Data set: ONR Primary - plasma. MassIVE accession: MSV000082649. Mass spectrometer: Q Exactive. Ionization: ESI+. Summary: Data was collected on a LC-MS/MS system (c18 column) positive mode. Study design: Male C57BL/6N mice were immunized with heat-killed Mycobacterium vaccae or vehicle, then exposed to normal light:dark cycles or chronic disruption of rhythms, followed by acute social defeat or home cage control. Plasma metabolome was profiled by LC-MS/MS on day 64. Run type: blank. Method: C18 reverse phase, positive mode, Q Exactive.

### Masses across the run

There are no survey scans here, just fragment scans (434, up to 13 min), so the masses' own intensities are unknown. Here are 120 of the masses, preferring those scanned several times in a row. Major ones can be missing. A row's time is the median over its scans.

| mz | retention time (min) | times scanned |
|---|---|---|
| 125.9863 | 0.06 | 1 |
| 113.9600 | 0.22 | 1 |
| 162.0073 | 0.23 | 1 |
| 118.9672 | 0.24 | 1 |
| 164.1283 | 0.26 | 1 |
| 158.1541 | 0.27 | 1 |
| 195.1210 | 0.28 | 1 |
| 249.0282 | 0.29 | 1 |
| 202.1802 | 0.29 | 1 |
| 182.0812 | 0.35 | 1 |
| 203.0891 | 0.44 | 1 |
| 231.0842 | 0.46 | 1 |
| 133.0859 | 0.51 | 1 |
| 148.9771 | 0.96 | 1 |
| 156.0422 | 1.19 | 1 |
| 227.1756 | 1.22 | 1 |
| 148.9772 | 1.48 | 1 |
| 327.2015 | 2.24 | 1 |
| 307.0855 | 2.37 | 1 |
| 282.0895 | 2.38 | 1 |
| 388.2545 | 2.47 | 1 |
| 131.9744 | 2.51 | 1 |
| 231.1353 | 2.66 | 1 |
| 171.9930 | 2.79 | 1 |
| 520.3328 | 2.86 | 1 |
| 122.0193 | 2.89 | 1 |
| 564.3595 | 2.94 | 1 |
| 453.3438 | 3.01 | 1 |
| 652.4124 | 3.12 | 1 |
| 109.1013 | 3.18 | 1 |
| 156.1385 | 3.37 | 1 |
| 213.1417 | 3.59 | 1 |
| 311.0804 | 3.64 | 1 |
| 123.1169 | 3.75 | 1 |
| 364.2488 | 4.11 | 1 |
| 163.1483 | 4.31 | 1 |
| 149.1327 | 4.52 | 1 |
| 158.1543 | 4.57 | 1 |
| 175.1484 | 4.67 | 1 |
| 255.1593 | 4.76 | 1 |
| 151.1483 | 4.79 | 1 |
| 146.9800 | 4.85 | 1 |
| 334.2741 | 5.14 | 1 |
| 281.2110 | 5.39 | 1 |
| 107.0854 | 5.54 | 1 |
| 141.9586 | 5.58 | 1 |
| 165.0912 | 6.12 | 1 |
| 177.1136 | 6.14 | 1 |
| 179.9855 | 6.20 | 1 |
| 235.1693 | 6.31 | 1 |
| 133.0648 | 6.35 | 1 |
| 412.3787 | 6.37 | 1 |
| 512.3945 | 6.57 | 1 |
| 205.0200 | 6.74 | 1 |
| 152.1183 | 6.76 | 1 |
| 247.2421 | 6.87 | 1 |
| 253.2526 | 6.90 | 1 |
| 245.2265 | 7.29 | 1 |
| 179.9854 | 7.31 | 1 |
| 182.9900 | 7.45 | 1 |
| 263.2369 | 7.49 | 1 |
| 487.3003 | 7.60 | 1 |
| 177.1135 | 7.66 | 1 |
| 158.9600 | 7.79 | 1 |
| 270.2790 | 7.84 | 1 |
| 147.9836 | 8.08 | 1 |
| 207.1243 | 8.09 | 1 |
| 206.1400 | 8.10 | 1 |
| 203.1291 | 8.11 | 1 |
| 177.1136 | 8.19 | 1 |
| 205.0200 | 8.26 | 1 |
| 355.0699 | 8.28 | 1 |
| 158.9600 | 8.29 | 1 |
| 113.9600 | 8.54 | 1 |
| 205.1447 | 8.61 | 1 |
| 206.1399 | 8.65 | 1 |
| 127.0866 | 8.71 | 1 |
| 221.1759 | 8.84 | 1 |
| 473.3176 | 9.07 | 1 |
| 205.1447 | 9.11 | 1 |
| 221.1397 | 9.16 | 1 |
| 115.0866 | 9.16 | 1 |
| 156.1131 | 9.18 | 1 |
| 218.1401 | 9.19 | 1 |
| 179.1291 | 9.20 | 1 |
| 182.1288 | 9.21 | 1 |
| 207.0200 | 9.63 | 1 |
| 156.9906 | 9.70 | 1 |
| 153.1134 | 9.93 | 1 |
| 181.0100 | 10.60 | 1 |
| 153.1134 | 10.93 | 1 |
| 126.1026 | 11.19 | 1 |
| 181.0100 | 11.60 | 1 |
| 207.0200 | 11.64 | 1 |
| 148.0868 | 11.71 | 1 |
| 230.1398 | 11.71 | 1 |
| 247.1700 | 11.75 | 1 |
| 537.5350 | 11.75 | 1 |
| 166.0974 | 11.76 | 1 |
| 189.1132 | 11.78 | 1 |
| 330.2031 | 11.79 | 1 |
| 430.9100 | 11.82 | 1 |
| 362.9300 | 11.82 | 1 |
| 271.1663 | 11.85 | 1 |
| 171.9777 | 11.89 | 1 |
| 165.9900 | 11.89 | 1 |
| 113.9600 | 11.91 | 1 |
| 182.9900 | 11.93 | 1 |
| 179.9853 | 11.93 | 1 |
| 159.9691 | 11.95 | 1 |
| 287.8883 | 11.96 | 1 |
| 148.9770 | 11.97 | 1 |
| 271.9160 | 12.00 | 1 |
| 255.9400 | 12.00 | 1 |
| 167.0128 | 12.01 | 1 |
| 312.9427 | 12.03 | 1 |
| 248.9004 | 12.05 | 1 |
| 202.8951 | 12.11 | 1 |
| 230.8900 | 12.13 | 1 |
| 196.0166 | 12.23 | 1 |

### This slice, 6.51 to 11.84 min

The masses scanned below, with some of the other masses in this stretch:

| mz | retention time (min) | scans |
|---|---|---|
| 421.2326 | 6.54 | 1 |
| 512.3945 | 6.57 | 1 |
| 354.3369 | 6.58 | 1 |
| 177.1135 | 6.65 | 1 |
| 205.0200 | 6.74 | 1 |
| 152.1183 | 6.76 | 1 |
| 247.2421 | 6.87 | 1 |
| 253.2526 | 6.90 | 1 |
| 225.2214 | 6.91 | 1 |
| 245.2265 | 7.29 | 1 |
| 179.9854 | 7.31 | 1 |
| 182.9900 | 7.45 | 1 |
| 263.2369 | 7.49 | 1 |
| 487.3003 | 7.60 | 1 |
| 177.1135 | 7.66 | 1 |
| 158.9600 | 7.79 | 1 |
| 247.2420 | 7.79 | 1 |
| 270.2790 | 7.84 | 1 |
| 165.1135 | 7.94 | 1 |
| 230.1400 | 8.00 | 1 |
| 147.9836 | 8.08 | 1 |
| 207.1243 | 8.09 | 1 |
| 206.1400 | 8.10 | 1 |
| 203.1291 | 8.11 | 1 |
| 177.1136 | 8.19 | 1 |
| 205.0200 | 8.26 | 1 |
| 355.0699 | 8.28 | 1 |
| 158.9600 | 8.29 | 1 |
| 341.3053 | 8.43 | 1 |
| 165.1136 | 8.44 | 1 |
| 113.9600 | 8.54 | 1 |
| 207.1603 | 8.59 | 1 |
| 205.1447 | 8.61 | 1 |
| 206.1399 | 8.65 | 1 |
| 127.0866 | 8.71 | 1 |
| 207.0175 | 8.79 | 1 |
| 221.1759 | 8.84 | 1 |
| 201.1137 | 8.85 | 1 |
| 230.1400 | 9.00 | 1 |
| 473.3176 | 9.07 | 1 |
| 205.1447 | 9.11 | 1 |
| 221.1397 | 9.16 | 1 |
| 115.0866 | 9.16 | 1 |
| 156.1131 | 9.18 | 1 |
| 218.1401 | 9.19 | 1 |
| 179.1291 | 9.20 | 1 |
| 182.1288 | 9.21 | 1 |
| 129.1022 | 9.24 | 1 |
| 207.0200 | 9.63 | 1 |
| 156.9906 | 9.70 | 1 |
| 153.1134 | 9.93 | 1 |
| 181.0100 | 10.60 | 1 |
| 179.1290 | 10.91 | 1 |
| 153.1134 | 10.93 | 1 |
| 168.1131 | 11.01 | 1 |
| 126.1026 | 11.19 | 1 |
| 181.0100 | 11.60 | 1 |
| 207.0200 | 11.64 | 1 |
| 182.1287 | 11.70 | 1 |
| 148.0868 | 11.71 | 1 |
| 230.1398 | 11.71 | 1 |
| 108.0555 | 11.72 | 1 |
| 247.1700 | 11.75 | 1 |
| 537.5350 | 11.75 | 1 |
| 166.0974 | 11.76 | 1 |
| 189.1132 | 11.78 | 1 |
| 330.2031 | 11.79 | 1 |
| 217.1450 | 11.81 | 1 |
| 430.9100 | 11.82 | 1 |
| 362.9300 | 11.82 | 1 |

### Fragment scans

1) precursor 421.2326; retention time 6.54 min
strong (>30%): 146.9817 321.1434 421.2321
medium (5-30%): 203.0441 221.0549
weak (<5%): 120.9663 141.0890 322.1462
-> C18H39NaO7P+; most likely C18H39O7P as [M+Na]+. No structure assigned.
Ranked candidates for C18H39O7P [M+Na]+: Tri(butoxyethyl)phosphate, CCCCOCCOP(=O)(OCCOCCCC)OCCOCCCC 0.17; something else 0.83

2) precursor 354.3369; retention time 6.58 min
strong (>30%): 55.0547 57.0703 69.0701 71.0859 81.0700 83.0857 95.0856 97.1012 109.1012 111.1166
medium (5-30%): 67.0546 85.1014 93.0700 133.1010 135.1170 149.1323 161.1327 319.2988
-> The ion is C22H44NO2+.

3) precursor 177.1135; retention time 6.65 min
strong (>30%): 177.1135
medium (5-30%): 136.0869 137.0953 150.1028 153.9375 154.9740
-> The ion is C9H13N4+.

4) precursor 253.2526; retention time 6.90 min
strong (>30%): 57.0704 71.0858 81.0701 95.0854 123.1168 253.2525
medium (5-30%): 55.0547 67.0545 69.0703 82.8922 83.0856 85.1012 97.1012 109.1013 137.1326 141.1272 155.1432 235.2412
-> The ion is C17H33O+. Class: Fatty Acyls.

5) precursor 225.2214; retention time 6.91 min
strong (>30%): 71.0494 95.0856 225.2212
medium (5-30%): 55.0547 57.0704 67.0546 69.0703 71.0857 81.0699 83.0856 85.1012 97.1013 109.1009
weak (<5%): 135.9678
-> The ion is C15H29O+.

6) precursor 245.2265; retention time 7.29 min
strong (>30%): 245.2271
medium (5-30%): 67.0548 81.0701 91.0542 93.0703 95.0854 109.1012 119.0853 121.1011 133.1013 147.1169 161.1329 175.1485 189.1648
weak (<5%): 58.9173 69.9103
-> The ion is C18H29+.

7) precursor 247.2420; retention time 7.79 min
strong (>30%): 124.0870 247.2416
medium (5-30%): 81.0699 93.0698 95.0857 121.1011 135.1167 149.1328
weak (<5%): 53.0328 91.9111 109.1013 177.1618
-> The ion is C18H31+. Much of the strong signal is not assigned to this ion.

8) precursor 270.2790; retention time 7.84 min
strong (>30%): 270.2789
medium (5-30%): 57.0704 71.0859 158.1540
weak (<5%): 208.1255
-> C17H36NO+; most likely C17H35NO as [M+H]+. No structure assigned.
Ranked candidates for C17H35NO [M+H]+: N,N-bis(2-ethylhexyl)formamide, CCCCC(CC)CN(C=O)CC(CC)CCCC 0.28; N,N-dioctylformamide, CCCCCCCCN(C=O)CCCCCCCC 0.06; N-octylnonanamide, CCCCCCCCNC(=O)CCCCCCCC 0.04; something else 0.62

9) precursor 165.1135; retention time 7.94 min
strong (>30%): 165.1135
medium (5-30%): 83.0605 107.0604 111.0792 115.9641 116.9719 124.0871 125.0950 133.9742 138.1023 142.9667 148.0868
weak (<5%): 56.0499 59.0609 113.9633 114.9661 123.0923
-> The ion is C8H13N4+.

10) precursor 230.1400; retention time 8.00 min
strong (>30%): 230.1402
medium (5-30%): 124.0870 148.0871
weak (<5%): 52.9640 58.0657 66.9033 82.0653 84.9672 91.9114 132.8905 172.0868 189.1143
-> The ion is C12H16N5+.

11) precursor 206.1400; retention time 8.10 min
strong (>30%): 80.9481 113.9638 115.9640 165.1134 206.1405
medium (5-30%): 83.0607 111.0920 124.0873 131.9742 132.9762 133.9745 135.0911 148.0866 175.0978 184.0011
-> Tentative composition C10H16N5+. This ion alone may not settle the call. Much of the strong signal is not assigned to this ion.

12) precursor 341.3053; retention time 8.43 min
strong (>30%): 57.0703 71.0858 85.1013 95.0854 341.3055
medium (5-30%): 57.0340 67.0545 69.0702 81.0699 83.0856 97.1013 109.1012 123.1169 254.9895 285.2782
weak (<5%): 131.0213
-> The ion is C21H41O3+.

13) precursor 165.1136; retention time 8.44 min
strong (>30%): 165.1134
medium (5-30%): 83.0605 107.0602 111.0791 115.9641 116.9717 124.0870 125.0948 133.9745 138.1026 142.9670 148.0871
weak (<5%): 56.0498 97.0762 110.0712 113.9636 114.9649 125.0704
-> The ion is C8H13N4+.

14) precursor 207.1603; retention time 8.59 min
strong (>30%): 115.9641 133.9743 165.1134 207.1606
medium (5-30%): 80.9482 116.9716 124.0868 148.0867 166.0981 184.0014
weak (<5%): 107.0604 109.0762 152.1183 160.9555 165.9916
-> Mass differences fit C3H6 to 165.1134. By mass alone: 165.1134 C8H13N4+, 148.0867 C8H10N3+, 124.0868 C6H10N3+. Formula: undetermined. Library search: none.

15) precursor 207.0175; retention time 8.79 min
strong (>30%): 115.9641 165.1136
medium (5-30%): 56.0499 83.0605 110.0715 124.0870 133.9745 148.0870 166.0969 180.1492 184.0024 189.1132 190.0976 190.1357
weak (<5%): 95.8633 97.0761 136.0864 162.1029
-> By mass alone: 83.0605 C4H7N2+, 56.0499 C3H6N+. Formula: undetermined. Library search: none.

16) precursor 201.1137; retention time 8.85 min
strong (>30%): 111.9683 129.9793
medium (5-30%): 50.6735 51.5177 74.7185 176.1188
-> Tentative composition C11H13N4+. This ion alone may not settle the call. Much of the strong signal is not assigned to this ion.

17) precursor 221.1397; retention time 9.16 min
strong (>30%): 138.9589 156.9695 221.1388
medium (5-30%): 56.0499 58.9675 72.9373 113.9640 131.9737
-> Reads as inorganic or metal-containing ion.

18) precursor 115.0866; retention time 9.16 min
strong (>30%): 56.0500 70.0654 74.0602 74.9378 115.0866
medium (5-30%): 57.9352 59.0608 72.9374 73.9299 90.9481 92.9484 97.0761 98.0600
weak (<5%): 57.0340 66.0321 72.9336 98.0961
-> Mass differences fit NH3 to 98.0600, H2O to 97.0761, CH3NO to 70.0654. The ion is C5H11N2O+.

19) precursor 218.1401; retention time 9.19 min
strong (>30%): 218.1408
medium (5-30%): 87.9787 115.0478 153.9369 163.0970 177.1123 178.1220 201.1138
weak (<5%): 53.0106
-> Mass differences fit NH3 to 201.1138. Tentative composition C11H16N5+. This ion alone may not settle the call.

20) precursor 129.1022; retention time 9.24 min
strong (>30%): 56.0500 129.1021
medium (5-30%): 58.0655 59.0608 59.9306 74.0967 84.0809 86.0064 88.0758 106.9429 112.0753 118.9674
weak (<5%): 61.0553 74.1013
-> The ion is C6H13N2O+.

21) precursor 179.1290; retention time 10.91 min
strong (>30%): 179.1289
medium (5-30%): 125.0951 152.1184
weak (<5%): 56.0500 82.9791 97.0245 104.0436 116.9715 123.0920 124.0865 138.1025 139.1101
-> C9H15N4+; most likely C9H14N4 as [M+H]+. No structure assigned.

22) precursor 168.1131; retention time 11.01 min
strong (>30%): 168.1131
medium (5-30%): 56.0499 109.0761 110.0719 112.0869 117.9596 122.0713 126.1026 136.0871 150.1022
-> Mass differences fit H2O to 150.1022, CH4O to 136.0871, C2H2O to 126.1026, C2H6O to 122.0713. C8H14N3O+; most likely C8H13N3O as [M+H]+. No structure assigned.
Ranked candidates for C8H13N3O [M+H]+: CC(=O)N(C)CCc1c[nH]cn1 (in silico) 0.16; N-[2-(1H-imidazol-5-yl)ethyl]propanamide, CCC(=O)NCCc1cnc[nH]1 (in silico) 0.03; something else 0.81

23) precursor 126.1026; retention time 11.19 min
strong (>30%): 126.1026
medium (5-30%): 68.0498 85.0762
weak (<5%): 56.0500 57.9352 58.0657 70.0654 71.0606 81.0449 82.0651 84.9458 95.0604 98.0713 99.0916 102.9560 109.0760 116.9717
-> The ion is C6H12N3+.

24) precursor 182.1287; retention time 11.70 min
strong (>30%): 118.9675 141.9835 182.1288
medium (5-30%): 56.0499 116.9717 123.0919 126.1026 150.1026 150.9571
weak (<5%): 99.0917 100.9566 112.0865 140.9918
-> By mass alone: 150.1026 C8H12N3+, 126.1026 C6H12N3+, 123.0919 C7H11N2+, 56.0499 C3H6N+. Formula: undetermined. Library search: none.

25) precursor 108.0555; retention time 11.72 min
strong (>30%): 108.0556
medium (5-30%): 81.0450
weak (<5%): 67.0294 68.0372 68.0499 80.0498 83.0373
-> C5H6N3+; most likely C5H5N3 as [M+H]+. No structure assigned.

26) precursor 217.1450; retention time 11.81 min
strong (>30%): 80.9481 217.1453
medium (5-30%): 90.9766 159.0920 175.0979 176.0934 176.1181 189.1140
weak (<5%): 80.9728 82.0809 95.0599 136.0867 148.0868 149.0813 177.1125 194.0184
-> Tentative composition C12H17N4+. This ion alone may not settle the call.

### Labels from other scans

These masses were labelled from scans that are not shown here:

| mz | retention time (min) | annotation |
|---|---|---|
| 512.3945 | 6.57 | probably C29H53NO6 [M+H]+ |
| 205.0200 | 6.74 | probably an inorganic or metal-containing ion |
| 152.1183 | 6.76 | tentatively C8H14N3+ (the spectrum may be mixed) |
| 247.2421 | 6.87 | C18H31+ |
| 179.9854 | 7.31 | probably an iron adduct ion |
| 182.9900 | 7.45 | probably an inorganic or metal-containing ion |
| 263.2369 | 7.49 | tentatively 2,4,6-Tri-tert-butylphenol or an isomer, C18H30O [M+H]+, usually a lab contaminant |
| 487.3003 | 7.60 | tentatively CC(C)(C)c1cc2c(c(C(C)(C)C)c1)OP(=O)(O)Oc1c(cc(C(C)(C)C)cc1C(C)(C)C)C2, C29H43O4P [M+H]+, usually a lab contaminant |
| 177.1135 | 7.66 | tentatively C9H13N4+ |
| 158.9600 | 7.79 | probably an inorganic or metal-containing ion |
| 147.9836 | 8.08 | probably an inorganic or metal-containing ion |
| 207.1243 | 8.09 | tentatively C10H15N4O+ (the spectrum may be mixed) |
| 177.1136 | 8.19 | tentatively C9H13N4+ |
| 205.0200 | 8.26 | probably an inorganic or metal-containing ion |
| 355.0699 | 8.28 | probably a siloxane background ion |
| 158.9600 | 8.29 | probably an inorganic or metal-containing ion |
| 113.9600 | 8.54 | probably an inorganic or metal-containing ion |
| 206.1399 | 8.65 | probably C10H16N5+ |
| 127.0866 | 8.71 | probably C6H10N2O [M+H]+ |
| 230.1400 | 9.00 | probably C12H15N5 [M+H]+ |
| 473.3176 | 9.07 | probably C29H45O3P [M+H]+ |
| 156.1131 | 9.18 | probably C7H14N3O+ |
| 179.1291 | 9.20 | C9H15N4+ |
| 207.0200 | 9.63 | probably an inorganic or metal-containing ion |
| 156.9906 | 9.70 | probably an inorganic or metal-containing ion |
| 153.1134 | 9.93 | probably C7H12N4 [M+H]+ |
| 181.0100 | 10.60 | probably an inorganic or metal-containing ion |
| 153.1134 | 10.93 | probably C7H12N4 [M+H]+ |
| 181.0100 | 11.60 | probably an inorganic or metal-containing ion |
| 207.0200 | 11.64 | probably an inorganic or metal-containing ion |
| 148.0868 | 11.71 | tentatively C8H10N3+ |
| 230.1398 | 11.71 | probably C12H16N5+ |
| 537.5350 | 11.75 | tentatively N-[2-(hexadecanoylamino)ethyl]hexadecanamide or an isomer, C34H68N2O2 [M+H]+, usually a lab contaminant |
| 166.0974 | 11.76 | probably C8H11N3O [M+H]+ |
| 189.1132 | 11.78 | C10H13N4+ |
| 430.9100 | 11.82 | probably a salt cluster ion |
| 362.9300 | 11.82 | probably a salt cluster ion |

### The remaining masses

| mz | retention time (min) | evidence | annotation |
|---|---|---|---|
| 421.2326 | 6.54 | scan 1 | probably C18H39O7P [M+Na]+ |
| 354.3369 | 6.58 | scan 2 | C22H44NO2+ |
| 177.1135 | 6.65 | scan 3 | C9H13N4+ |
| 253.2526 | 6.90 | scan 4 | C17H33O+ |
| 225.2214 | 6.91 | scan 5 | C15H29O+ |
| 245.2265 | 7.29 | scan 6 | C18H29+ |
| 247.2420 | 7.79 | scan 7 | probably C18H31+ (the spectrum may be mixed) |
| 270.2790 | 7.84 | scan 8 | probably C17H35NO [M+H]+ |
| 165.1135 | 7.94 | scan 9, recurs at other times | C8H13N4+ (perhaps background, or a peak's tail) |
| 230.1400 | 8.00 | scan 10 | C12H16N5+ |
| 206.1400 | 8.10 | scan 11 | tentatively C10H16N5+ (the spectrum may be mixed) |
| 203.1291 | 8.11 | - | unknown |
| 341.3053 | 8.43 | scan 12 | C21H41O3+ |
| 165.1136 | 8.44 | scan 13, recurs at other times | C8H13N4+ (perhaps background, or a peak's tail) |
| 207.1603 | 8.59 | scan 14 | unknown |
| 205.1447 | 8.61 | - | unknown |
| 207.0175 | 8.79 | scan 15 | unknown |
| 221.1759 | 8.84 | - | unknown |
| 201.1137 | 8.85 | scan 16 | tentatively C11H13N4+ (the spectrum may be mixed) |
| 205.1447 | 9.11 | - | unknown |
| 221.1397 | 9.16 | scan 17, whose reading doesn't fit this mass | unknown |
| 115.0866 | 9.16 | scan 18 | C5H11N2O+ |
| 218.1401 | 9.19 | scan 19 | tentatively C11H16N5+ |
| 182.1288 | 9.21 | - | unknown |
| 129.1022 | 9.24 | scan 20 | C6H13N2O+ |
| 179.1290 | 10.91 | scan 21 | probably C9H14N4 [M+H]+ |
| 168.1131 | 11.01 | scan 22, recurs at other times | probably C8H13N3O [M+H]+ (perhaps background, or a peak's tail) |
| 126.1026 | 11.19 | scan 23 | C6H12N3+ |
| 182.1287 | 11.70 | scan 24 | unknown |
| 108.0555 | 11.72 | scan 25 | probably C5H5N3 [M+H]+ |
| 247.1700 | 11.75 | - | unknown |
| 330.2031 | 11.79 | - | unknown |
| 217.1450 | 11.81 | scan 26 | tentatively C12H17N4+ |